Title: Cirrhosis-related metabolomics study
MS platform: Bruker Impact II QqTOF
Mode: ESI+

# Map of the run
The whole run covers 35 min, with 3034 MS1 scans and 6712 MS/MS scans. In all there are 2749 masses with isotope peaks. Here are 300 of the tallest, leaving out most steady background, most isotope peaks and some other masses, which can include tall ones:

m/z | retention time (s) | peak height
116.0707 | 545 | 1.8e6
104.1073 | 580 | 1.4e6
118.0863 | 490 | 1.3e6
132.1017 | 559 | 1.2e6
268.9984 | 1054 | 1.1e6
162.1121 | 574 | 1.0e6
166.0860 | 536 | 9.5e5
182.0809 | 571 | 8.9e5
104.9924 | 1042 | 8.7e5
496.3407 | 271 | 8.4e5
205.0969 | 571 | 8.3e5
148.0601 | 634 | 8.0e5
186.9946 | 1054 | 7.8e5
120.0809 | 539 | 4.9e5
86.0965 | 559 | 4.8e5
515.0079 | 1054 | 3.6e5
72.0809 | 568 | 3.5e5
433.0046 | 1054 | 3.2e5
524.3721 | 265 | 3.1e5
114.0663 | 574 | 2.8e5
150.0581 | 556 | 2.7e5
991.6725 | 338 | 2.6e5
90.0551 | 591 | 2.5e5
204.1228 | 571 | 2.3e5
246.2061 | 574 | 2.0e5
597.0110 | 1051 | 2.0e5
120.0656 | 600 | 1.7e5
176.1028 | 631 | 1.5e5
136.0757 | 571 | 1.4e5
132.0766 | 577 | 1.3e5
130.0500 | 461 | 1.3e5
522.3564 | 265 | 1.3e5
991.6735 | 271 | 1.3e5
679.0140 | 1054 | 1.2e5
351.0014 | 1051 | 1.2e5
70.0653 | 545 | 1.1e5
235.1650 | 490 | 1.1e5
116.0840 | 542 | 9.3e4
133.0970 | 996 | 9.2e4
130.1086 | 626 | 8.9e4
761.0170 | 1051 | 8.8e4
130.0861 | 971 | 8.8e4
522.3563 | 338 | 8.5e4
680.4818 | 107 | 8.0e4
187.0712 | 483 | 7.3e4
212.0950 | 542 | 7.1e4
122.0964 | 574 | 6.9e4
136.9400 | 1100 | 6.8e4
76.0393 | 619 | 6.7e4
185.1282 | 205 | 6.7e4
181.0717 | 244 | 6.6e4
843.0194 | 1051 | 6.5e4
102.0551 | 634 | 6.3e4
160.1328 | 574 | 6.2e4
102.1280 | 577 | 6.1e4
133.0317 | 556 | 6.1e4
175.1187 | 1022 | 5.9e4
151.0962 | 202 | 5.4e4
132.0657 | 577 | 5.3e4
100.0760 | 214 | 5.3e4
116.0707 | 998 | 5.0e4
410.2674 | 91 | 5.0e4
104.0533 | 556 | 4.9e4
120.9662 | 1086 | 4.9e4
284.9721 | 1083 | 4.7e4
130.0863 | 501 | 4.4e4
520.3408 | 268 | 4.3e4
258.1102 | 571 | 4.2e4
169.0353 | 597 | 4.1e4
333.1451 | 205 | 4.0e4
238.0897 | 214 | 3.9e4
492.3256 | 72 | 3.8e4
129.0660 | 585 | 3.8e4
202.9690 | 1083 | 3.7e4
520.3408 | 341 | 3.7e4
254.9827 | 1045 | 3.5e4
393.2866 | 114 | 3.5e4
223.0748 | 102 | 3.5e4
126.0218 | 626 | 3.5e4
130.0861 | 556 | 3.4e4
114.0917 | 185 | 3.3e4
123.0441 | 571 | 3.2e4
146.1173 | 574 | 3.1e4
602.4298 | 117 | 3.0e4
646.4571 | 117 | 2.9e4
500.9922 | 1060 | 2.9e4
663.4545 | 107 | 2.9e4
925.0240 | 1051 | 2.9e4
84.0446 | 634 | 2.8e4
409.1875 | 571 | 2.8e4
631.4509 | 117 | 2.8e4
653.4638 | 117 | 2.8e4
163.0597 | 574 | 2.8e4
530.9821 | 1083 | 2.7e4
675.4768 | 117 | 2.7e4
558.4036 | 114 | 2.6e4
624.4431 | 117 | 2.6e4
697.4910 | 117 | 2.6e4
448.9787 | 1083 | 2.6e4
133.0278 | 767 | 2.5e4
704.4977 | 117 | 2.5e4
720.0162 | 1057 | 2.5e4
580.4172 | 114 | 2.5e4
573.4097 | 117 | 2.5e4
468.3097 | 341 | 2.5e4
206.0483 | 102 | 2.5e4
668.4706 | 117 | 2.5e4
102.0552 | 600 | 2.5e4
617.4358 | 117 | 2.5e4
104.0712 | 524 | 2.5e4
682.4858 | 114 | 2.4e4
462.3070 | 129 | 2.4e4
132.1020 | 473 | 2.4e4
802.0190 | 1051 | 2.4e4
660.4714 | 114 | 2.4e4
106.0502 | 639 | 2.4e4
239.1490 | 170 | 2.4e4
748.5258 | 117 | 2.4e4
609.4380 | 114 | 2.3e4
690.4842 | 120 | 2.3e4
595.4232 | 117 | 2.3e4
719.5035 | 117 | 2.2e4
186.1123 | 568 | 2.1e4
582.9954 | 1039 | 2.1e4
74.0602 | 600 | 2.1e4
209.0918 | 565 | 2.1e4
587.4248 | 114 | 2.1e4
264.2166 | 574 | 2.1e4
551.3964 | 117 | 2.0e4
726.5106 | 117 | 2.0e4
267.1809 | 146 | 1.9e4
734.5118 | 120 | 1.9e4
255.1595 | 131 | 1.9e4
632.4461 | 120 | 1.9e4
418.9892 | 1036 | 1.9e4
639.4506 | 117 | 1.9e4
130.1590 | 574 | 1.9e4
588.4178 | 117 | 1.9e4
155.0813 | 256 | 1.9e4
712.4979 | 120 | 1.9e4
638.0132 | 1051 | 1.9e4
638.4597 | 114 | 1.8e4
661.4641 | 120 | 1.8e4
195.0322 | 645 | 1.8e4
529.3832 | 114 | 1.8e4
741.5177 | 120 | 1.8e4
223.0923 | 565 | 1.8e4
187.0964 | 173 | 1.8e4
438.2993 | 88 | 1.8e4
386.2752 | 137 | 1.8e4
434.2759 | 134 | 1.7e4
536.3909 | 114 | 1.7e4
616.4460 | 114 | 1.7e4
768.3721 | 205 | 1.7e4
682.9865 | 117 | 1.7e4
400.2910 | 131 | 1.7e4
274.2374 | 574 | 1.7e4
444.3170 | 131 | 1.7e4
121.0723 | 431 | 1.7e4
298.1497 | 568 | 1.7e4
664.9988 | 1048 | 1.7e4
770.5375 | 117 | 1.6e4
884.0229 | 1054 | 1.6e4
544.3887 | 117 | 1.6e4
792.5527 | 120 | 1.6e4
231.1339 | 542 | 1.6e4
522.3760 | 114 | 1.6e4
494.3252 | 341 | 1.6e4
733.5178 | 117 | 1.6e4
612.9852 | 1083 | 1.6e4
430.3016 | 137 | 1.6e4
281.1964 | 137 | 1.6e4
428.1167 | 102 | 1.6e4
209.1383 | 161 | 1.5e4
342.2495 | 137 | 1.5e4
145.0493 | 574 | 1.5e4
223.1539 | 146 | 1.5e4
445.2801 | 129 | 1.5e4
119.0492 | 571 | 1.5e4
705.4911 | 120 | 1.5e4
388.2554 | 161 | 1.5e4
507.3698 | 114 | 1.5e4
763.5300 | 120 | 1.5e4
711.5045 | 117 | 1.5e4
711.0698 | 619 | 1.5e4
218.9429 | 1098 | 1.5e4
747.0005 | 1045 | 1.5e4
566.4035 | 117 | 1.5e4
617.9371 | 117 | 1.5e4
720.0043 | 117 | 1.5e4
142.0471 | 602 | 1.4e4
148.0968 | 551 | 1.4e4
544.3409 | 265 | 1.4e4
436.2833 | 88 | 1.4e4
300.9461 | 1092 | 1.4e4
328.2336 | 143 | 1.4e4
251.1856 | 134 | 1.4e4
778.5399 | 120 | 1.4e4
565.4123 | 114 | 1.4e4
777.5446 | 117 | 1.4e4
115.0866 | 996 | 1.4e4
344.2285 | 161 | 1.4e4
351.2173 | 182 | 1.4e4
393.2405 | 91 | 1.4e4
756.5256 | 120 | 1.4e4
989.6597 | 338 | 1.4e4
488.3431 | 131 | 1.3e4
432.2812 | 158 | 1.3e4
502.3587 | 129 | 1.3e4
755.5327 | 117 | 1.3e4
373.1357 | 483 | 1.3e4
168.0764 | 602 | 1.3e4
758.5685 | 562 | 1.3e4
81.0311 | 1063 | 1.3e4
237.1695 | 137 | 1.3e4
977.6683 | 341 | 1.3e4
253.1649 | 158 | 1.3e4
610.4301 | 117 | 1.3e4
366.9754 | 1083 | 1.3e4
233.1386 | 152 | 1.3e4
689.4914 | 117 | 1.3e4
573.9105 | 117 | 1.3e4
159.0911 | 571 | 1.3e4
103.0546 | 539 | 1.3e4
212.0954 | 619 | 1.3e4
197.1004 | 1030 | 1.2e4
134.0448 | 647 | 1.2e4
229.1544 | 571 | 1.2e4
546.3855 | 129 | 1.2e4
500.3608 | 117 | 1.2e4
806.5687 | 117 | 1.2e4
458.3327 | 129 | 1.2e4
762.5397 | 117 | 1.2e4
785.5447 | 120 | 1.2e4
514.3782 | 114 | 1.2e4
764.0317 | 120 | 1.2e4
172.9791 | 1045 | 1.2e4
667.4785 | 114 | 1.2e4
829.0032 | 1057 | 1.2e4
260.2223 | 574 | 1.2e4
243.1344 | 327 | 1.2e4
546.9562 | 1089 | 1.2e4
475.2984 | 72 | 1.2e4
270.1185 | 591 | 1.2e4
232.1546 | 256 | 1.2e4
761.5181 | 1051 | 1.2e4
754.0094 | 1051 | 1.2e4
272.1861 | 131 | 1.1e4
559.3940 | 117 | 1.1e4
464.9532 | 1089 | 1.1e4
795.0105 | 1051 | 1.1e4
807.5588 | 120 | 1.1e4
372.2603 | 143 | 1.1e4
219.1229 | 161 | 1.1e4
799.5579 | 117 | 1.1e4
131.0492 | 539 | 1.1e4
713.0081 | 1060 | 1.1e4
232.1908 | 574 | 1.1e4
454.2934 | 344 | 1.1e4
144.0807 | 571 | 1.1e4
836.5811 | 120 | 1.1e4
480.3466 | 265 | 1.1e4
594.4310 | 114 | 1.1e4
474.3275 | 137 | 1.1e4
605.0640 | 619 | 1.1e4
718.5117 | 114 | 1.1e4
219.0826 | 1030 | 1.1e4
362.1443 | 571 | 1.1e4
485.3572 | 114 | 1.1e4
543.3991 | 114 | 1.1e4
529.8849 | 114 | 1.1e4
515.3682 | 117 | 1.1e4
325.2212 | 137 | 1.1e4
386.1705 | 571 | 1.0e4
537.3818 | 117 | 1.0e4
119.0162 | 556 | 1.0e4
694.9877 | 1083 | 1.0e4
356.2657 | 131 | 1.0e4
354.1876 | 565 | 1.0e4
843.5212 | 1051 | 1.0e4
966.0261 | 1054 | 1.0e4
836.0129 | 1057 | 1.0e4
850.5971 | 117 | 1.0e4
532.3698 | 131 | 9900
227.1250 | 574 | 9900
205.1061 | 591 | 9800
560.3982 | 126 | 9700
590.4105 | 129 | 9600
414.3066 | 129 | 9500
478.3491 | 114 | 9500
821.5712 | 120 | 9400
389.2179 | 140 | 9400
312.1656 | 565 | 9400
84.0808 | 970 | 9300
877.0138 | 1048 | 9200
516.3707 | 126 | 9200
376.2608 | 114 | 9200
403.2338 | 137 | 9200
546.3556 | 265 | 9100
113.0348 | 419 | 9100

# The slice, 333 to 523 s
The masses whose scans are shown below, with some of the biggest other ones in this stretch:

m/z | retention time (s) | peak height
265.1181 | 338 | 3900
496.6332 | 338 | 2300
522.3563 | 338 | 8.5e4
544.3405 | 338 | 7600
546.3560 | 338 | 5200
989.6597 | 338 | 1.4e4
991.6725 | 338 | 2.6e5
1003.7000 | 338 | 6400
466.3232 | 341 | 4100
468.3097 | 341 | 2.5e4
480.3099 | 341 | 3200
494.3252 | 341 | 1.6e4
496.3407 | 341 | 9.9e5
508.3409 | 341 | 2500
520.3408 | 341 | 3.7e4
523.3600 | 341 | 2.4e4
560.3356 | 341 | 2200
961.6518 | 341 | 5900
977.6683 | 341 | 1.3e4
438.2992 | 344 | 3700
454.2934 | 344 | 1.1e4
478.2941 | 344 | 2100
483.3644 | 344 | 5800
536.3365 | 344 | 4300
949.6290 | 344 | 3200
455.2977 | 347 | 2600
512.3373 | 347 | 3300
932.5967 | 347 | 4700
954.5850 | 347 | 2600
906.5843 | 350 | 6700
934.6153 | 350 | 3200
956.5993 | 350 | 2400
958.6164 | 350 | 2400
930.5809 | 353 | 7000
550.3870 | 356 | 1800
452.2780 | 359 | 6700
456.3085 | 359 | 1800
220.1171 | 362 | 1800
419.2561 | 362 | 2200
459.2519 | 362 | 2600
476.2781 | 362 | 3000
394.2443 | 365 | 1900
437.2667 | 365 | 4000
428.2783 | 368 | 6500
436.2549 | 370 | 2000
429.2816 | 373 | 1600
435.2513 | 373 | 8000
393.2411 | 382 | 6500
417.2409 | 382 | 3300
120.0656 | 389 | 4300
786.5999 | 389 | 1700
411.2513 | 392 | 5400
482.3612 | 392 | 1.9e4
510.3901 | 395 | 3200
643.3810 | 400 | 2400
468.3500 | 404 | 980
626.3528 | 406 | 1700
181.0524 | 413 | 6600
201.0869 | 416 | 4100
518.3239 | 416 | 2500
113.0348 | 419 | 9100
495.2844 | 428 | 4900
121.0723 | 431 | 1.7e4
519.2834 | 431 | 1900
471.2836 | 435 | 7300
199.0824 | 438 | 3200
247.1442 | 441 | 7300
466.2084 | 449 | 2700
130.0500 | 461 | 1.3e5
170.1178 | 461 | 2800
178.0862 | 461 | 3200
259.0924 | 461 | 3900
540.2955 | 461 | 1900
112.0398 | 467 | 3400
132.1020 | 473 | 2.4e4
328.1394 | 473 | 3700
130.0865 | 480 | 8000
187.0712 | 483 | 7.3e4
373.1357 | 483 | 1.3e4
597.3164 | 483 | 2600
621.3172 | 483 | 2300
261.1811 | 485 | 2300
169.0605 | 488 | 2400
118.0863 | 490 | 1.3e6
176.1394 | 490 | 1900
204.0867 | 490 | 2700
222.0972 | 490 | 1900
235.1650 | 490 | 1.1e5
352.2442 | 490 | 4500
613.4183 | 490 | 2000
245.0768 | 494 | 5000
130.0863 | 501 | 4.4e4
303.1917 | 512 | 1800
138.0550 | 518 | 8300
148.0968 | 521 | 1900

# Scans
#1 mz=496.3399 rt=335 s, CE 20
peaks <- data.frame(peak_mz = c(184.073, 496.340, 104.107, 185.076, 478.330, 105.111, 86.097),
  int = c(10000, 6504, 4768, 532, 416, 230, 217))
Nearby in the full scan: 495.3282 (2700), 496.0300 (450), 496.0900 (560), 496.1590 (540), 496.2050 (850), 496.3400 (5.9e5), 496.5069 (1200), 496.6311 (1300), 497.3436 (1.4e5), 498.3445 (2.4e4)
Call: LPC 16:0, C24H50NO7P, [M+H]+; lysophosphatidylcholine by its class-specific fragments. The spectrum gives chain length, not branching or attachment site.

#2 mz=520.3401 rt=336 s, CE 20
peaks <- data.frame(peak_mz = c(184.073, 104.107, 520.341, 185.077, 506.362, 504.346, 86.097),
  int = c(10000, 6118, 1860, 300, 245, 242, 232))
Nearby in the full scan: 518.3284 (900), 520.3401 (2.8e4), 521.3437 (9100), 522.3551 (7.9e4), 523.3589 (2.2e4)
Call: LPC 18:2, C26H50NO7P, [M+H]+; lysophosphatidylcholine by its class-specific fragments. The chain is known only by its carbons and double bonds.

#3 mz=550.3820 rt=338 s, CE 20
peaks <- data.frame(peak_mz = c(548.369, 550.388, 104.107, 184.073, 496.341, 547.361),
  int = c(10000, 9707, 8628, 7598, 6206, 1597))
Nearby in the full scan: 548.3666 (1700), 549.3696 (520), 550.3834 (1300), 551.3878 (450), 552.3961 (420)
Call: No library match. Tentative formulas, best first: C28H57NO7P+, score 0.12. Low-mass fragments fit 104.107 C5H14NO+. Commonly read as 104.107 (choline), though other structures fit.

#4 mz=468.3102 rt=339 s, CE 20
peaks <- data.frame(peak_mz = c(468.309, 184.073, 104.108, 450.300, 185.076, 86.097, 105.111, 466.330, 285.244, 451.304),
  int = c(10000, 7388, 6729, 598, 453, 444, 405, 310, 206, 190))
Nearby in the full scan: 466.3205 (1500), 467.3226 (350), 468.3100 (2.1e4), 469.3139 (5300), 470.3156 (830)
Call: Lipid: LPC 14:0 (C22H46NO7P, [M+H]+). Branching and the place of the chain on the backbone are not determined.

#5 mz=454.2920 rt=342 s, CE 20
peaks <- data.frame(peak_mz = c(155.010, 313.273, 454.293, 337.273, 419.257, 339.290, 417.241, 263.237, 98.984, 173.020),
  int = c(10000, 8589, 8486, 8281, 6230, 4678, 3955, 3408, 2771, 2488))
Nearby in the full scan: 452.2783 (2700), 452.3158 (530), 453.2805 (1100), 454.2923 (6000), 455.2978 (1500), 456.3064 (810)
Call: lysophosphatidylethanolamine; LPE 16:0; C21H44NO7P; [M+H]+.

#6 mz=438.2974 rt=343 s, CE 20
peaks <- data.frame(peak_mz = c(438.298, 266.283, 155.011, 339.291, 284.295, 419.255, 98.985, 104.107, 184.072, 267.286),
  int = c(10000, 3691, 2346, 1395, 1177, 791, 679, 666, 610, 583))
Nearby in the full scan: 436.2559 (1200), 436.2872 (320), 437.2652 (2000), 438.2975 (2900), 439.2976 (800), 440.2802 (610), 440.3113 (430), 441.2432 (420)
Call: Ion C21H45NO6P+, likely [M+H]+ of C21H44NO6P; structure open. (p = 0.91)

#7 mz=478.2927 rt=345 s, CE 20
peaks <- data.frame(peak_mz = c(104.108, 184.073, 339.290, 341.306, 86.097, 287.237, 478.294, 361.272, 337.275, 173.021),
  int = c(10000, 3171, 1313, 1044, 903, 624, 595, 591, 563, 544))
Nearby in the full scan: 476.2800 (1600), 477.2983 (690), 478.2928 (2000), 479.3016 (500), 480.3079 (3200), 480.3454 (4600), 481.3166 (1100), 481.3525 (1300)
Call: Ion formula C23H45NO7P+; adduct and structure open. (p = 0.91)

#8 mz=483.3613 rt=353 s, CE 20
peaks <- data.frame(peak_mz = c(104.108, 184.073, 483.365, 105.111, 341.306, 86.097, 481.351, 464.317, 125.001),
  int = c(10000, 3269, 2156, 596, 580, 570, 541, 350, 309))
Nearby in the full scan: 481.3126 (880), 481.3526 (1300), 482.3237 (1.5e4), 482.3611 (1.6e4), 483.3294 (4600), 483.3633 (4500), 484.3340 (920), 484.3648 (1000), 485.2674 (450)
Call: Likely the lipid LPC O-16:0 (C24H52NO6P, [M+H]+). What was isolated is the M+1 isotope of that ion. (p = 0.76) The spectrum may be mixed.

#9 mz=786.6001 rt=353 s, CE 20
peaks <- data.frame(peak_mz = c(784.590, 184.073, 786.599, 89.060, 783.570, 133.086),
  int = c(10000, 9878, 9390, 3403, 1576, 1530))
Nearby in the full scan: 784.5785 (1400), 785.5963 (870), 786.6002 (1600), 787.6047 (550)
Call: Level 3: PC 36:2 | C44H84NO8P | [M+H]+.

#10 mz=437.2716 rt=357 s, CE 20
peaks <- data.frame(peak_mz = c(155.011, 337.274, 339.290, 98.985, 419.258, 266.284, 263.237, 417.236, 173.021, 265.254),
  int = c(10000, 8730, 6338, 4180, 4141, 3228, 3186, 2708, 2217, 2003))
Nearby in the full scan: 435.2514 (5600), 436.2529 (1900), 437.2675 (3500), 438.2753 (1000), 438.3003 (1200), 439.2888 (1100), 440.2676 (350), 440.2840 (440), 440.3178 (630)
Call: Ion C21H42O7P+, likely [M+H]+ of C21H41O7P; structure open. (p = 0.85)

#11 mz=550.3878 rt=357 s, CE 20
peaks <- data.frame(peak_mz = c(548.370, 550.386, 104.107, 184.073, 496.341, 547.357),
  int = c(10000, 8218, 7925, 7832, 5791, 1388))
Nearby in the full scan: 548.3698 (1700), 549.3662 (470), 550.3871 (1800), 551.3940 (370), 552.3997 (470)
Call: LPC 20:1, C28H56NO7P, [M+H]+; lysophosphatidylcholine by its class-specific fragments. The chain is known only by its carbons and double bonds.

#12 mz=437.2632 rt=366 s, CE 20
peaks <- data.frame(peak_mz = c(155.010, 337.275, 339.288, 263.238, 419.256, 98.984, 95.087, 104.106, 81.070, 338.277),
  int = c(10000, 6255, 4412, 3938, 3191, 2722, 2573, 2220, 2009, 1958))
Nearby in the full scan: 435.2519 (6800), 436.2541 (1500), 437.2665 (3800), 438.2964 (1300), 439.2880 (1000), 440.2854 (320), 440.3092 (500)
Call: Ion C21H42O7P+, likely [M+H]+ of C21H41O7P; structure open. (p = 0.91)

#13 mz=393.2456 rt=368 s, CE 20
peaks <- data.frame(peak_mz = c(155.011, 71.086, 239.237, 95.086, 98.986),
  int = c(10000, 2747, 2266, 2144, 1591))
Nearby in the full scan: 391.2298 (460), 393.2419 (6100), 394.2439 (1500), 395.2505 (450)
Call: Ion formula C19H38O6P+; adduct and structure open. May be an in-source fragment. (p = 0.96)

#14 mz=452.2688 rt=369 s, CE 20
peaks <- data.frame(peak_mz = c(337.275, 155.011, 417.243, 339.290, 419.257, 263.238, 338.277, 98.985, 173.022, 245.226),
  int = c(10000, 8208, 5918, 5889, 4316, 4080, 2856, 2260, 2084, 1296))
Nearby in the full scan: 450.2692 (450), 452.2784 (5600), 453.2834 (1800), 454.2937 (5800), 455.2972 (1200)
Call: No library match. Formula: undetermined.

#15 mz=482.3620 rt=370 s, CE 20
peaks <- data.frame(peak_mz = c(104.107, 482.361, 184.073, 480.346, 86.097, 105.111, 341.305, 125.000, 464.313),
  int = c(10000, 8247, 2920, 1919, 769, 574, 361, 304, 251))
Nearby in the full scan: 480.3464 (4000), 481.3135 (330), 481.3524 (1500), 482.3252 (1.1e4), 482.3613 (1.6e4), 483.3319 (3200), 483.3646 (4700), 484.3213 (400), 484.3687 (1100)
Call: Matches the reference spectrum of LPC O-16:0: C24H52NO6P, ion [M+H]+. Branching and the place of the chain on the backbone are not determined.

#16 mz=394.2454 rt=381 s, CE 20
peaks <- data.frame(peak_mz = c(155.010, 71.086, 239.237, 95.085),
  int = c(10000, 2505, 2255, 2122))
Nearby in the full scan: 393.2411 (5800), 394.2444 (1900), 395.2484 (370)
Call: Ion formula C19H38O6P+; adduct and structure open. What was isolated is the M+1 isotope of that ion. (p = 0.93)

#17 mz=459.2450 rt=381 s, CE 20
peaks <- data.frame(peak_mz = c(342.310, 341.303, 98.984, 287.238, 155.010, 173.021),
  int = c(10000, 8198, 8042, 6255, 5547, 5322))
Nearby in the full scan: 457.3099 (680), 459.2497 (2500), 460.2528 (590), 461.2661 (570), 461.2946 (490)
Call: This mass peaks at the same time as that of scan 10, and the two masses fit one molecule, C21H41O7P, as [M+H]+ there and [M+Na]+ here. That would make the ion C21H41NaO7P+.

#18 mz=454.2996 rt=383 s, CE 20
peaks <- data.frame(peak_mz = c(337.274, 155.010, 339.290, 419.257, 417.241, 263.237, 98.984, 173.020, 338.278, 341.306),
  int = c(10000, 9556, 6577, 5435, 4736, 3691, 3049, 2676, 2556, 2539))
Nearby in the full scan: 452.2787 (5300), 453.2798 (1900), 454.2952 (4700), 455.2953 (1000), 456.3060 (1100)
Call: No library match. Formula: undetermined.

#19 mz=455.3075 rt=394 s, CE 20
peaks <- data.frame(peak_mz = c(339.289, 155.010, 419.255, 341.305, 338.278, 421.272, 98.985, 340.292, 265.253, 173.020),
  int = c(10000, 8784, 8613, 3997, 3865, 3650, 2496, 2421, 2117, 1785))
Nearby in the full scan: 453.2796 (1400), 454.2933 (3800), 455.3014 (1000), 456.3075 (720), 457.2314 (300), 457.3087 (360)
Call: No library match. Formula: undetermined.

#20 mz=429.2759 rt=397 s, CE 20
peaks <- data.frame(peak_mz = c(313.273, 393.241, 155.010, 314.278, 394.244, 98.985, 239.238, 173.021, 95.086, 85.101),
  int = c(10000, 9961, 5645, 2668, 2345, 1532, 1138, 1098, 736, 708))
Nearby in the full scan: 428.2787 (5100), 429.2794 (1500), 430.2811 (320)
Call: Best ion formula, uncertain: C19H43NO7P+. What was isolated is the M+1 isotope of that ion. (p = 0.68)

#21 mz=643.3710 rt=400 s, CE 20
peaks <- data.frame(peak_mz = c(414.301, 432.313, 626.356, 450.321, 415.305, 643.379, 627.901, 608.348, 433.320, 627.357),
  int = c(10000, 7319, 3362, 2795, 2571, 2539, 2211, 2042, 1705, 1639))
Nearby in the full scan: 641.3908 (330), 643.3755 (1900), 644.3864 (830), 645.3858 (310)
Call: Ion C32H55N2O11+, likely [M+NH4]+ of C32H51NO11; structure open. (p = 0.93). Class: Steroids and steroid derivatives.
Possible structures for C32H51NO11 [M+NH4]+ (probability):
Glycochenodeoxycholic acid 3-glucuronide, CC(CCC(=O)NCC(=O)O)C1CCC2C3C(O)CC4CC(OC5OC(C(=O)O)C(O)C(O)C5O)CCC4(C)C3CCC12C (50%)
CC(CCC(=O)NCC(=O)O)C1CCC2C3CCC4CC(OC5OC(C(=O)O)C(O)C(O)C5O)CCC4(C)C3CC(O)C12C (in silico) (3%)
other (47%)

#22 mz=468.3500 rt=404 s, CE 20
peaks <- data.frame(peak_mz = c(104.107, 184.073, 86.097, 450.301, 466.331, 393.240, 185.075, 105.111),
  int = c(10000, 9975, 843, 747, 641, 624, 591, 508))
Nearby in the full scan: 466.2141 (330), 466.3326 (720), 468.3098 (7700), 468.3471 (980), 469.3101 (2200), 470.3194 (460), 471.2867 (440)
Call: A weak lead: LPC O-15:0, C23H50NO6P, [M+H]+. (p = 0.60) The spectrum may be mixed.

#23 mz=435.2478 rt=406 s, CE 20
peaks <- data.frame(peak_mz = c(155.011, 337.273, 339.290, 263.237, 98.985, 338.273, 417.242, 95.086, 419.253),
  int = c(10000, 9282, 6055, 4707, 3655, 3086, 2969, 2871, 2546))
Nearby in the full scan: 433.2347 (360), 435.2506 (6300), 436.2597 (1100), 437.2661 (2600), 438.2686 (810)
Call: A weak lead: LPA 18:2, C21H39O7P, [M+H]+. (p = 0.54)

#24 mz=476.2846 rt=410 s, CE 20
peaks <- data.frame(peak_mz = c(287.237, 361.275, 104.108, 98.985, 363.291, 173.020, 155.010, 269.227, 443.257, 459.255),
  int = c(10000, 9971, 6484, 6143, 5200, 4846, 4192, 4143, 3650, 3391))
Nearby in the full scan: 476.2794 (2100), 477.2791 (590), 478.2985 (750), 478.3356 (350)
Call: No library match. Tentative formulas, best first: C27H39N3NaO3+, score 0.09. Low-mass fragments fit 104.108 C5H14NO+. Commonly read as 104.108 (choline), though other structures fit.

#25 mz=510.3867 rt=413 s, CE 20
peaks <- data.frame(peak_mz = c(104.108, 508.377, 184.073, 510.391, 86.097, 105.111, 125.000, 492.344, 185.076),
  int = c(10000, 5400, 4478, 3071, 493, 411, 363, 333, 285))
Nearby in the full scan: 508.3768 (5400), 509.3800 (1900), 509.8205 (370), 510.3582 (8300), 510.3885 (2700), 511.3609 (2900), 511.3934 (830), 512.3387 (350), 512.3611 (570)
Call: Ion C26H57NO6P+, likely [M+H]+ of C26H56NO6P; structure open. (p = 0.98) Class: Glycerophospholipids. The spectrum may be mixed.

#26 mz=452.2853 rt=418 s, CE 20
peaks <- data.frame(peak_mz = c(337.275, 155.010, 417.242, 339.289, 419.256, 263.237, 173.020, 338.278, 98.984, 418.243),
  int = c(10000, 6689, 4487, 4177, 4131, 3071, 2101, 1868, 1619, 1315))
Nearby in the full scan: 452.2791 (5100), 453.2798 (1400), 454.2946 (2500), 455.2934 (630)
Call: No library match. Formula: undetermined.

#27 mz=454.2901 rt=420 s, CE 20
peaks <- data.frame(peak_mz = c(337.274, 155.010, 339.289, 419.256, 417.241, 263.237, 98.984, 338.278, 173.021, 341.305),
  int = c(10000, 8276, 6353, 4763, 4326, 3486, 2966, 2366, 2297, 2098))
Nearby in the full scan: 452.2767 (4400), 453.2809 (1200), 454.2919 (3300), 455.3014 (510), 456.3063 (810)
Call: Ion formula C21H45NO7P+; adduct and structure open. (p = 0.90)

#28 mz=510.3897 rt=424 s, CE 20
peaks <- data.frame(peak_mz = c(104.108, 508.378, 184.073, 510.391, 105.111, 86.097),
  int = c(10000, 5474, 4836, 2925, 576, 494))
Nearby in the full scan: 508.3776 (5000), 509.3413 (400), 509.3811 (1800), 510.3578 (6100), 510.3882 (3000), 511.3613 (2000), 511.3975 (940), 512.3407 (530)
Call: Ion C26H57NO6P+, likely [M+H]+ of C26H56NO6P; structure open. (p = 0.97) Class: Glycerophospholipids. The spectrum may be mixed.

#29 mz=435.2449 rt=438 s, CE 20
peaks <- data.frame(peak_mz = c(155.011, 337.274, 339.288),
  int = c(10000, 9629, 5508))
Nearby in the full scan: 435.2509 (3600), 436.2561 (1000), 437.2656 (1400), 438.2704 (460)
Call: Likely the lipid LPA 18:2 (C21H39O7P, [M+H]+). (p = 0.84)

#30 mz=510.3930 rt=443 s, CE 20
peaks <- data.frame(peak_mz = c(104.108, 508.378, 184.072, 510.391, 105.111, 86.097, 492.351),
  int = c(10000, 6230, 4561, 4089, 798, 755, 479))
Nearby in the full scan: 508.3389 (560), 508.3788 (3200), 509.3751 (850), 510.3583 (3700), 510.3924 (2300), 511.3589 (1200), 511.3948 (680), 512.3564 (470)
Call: Ion C26H57NO6P+, likely [M+H]+ of C26H56NO6P; structure open. (p = 0.97) Class: Glycerophospholipids. The spectrum may be mixed.

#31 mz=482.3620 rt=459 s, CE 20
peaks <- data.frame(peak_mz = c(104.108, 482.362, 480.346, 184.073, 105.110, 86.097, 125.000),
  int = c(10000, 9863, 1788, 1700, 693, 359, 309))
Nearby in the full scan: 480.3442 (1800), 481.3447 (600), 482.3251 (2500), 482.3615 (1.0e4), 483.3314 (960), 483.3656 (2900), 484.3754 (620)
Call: LPC O-16:0, C24H52NO6P, [M+H]+ (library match). The spectrum gives chain length, not branching or attachment site.

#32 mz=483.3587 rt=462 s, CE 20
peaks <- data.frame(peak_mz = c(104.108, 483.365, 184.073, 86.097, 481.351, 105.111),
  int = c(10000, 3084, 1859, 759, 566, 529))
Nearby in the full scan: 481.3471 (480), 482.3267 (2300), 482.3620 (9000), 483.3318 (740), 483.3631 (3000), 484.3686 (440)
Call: A weak lead: LPC O-16:0, C24H52NO6P, [M+H]+. What was isolated is the M+1 isotope of that ion. (p = 0.62)

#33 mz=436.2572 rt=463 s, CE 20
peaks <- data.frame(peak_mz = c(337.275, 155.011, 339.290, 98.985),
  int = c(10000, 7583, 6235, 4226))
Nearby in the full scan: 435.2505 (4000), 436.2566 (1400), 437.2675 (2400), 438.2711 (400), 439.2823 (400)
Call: A weak lead: LPA 18:2, C21H39O7P, [M+H]+. What was isolated is the M+1 isotope of that ion. (p = 0.65)

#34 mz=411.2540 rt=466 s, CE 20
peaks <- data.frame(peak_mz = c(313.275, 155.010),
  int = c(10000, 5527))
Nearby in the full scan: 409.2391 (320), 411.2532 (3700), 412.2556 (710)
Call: Likely the lipid LPA 16:0 (C19H39O7P, [M+H]+). (p = 0.77)

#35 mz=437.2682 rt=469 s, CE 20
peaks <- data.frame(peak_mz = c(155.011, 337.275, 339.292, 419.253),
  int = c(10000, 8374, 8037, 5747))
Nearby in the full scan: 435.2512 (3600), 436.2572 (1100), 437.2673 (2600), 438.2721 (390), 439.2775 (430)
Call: Ion C21H42O7P+, likely [M+H]+ of C21H41O7P; structure open. (p = 0.85) Class: Glycerophospholipids.

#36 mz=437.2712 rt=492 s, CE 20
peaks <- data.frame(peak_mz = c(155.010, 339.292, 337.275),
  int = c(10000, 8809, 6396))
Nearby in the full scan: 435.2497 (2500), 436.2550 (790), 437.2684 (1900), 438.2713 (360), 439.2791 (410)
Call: Ion C21H42O7P+, likely [M+H]+ of C21H41O7P; structure open. (p = 0.85) Class: Glycerophospholipids.

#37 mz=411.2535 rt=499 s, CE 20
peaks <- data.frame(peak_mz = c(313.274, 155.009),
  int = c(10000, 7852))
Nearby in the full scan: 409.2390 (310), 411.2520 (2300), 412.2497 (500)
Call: Likely the lipid LPA 16:0 (C19H39O7P, [M+H]+). (p = 0.77)

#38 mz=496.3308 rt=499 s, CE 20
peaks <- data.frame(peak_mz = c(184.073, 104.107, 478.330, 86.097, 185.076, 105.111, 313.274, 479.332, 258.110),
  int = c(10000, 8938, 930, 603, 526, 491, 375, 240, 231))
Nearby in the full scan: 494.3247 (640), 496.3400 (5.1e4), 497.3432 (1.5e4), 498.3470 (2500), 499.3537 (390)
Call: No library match. Formula: undetermined. Low-mass fragments fit 104.107 C5H14NO+, 86.097 C5H12N+. Commonly read as 104.107 (choline), though other structures fit.

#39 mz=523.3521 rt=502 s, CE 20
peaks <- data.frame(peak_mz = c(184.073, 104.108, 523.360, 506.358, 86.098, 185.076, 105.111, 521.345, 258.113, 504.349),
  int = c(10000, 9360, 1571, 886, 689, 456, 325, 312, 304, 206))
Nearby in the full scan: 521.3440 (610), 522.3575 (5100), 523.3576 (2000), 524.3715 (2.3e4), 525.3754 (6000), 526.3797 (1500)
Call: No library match. Formula: undetermined. Low-mass fragments fit 104.108 C5H14NO+, 86.098 C5H12N+. Commonly read as 104.108 (choline), though other structures fit.

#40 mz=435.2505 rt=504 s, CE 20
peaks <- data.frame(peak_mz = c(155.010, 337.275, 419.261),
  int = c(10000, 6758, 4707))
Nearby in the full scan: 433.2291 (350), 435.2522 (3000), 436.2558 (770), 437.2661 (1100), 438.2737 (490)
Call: Likely the lipid LPA 18:2 (C21H39O7P, [M+H]+). (p = 0.85)

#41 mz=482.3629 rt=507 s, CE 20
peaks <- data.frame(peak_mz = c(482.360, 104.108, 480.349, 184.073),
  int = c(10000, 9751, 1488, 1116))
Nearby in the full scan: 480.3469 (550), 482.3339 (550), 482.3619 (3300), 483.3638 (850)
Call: Ion C24H53NO6P+, likely [M+H]+ of C24H52NO6P; structure open. (p = 0.98) Class: Glycerophospholipids.

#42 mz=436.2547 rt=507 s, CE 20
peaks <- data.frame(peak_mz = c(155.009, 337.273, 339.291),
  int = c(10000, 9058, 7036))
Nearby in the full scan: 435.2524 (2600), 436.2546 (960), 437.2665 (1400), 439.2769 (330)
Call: A weak lead: LPA 18:2, C21H39O7P, [M+H]+. What was isolated is the M+1 isotope of that ion. (p = 0.52)

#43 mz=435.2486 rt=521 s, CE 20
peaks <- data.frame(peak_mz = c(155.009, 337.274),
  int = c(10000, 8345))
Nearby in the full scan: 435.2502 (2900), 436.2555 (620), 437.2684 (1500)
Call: A weak lead: LPA 18:2, C21H39O7P, [M+H]+. (p = 0.68)

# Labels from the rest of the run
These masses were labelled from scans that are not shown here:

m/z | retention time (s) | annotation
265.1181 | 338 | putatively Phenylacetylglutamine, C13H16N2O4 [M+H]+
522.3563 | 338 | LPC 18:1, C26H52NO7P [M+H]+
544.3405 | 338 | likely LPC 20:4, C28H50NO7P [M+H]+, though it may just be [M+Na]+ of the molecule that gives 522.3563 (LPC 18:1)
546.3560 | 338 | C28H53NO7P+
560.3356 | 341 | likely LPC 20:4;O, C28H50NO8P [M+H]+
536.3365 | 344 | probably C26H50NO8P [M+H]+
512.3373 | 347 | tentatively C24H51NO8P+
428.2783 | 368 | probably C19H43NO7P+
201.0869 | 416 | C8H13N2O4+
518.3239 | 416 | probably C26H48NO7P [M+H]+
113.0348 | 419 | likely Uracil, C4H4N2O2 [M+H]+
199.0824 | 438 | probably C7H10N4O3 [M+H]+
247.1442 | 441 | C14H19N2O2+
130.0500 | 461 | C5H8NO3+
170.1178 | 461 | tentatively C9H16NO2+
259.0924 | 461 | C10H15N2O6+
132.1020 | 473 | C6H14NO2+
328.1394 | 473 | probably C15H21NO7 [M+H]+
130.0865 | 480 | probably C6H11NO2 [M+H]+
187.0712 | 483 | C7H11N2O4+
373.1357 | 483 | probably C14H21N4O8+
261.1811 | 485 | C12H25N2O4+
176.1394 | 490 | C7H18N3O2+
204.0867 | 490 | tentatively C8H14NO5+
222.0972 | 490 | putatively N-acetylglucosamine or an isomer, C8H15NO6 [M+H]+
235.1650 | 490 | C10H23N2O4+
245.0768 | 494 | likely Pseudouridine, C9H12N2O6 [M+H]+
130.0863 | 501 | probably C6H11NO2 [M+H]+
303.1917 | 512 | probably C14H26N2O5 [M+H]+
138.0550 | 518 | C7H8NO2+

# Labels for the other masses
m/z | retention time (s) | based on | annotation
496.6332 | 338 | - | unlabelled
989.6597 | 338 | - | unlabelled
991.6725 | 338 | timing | probably [2M+H]+ of the molecule that gives 496.3407 (LPC 16:0)
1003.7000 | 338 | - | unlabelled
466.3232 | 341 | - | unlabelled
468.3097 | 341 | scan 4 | LPC 14:0, C22H46NO7P [M+H]+
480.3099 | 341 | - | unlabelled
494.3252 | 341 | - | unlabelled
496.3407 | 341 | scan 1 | LPC 16:0, C24H50NO7P [M+H]+
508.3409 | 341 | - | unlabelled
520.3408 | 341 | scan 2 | LPC 18:2, C26H50NO7P [M+H]+
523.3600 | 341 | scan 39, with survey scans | probably an isotope peak of 522.3563
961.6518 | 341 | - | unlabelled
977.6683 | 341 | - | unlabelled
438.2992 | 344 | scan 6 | probably C21H44NO6P [M+H]+
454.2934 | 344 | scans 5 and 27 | LPE 16:0, C21H44NO7P [M+H]+
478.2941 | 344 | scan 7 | C23H45NO7P+
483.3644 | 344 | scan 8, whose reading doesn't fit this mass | unlabelled
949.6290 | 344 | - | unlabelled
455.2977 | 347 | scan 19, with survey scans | probably an isotope peak of 454.2934
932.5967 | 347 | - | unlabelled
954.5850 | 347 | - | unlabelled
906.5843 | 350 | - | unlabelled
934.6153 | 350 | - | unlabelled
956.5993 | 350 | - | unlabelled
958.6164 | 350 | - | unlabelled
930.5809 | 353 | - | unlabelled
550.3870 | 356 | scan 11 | LPC 20:1, C28H56NO7P [M+H]+
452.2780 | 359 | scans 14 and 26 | unlabelled
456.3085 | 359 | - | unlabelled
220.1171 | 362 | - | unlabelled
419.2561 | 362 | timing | probably [M+H-H2O]+ of the molecule that gives 437.2667 (C21H41O7P)
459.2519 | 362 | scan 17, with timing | probably [M+Na]+ of the molecule that gives 437.2667 (C21H41O7P)
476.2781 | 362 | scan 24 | unlabelled
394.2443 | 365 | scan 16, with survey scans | probably an isotope peak of 393.2411
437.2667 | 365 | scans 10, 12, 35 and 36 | probably C21H41O7P [M+H]+
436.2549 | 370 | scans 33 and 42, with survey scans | probably an isotope peak of 435.2513
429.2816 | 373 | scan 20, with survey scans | probably an isotope peak of 428.2783
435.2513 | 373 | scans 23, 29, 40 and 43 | likely LPA 18:2, C21H39O7P [M+H]+
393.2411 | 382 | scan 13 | C19H38O6P+
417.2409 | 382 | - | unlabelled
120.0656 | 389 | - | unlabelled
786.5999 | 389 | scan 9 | PC 36:2, C44H84NO8P [M+H]+
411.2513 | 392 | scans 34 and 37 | likely LPA 16:0, C19H39O7P [M+H]+
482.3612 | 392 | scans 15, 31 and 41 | putatively LPC O-16:0, C24H52NO6P [M+H]+
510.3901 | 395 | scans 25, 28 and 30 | probably C26H56NO6P [M+H]+ (the spectrum may be mixed)
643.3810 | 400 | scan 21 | probably C32H51NO11 [M+NH4]+
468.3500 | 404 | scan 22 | tentatively LPC O-15:0, C23H50NO6P [M+H]+ (the spectrum may be mixed)
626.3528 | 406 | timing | probably [M+H]+ of the molecule that gives 643.3810 (C32H51NO11)
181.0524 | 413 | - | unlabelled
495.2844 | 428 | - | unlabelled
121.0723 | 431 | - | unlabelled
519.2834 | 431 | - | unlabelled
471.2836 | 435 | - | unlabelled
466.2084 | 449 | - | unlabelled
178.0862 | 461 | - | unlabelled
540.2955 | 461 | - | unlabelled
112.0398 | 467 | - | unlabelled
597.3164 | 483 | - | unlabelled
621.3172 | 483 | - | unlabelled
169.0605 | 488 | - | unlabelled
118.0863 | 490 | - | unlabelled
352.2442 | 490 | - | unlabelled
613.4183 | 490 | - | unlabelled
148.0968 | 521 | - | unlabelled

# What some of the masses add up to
- At 341 s, 2 masses probably come from one molecule, LPC 16:0 (C24H50NO7P): 496.3407 [M+H]+ and 991.6725 [2M+H]+.
- At 365 s, 3 masses probably come from one molecule, C21H41O7P: 437.2667 [M+H]+, 459.2519 [M+Na]+ and 419.2561 [M+H-H2O]+.
- At 400 s, 2 masses probably come from one molecule, C32H51NO11: 643.3810 [M+NH4]+ and 626.3528 [M+H]+.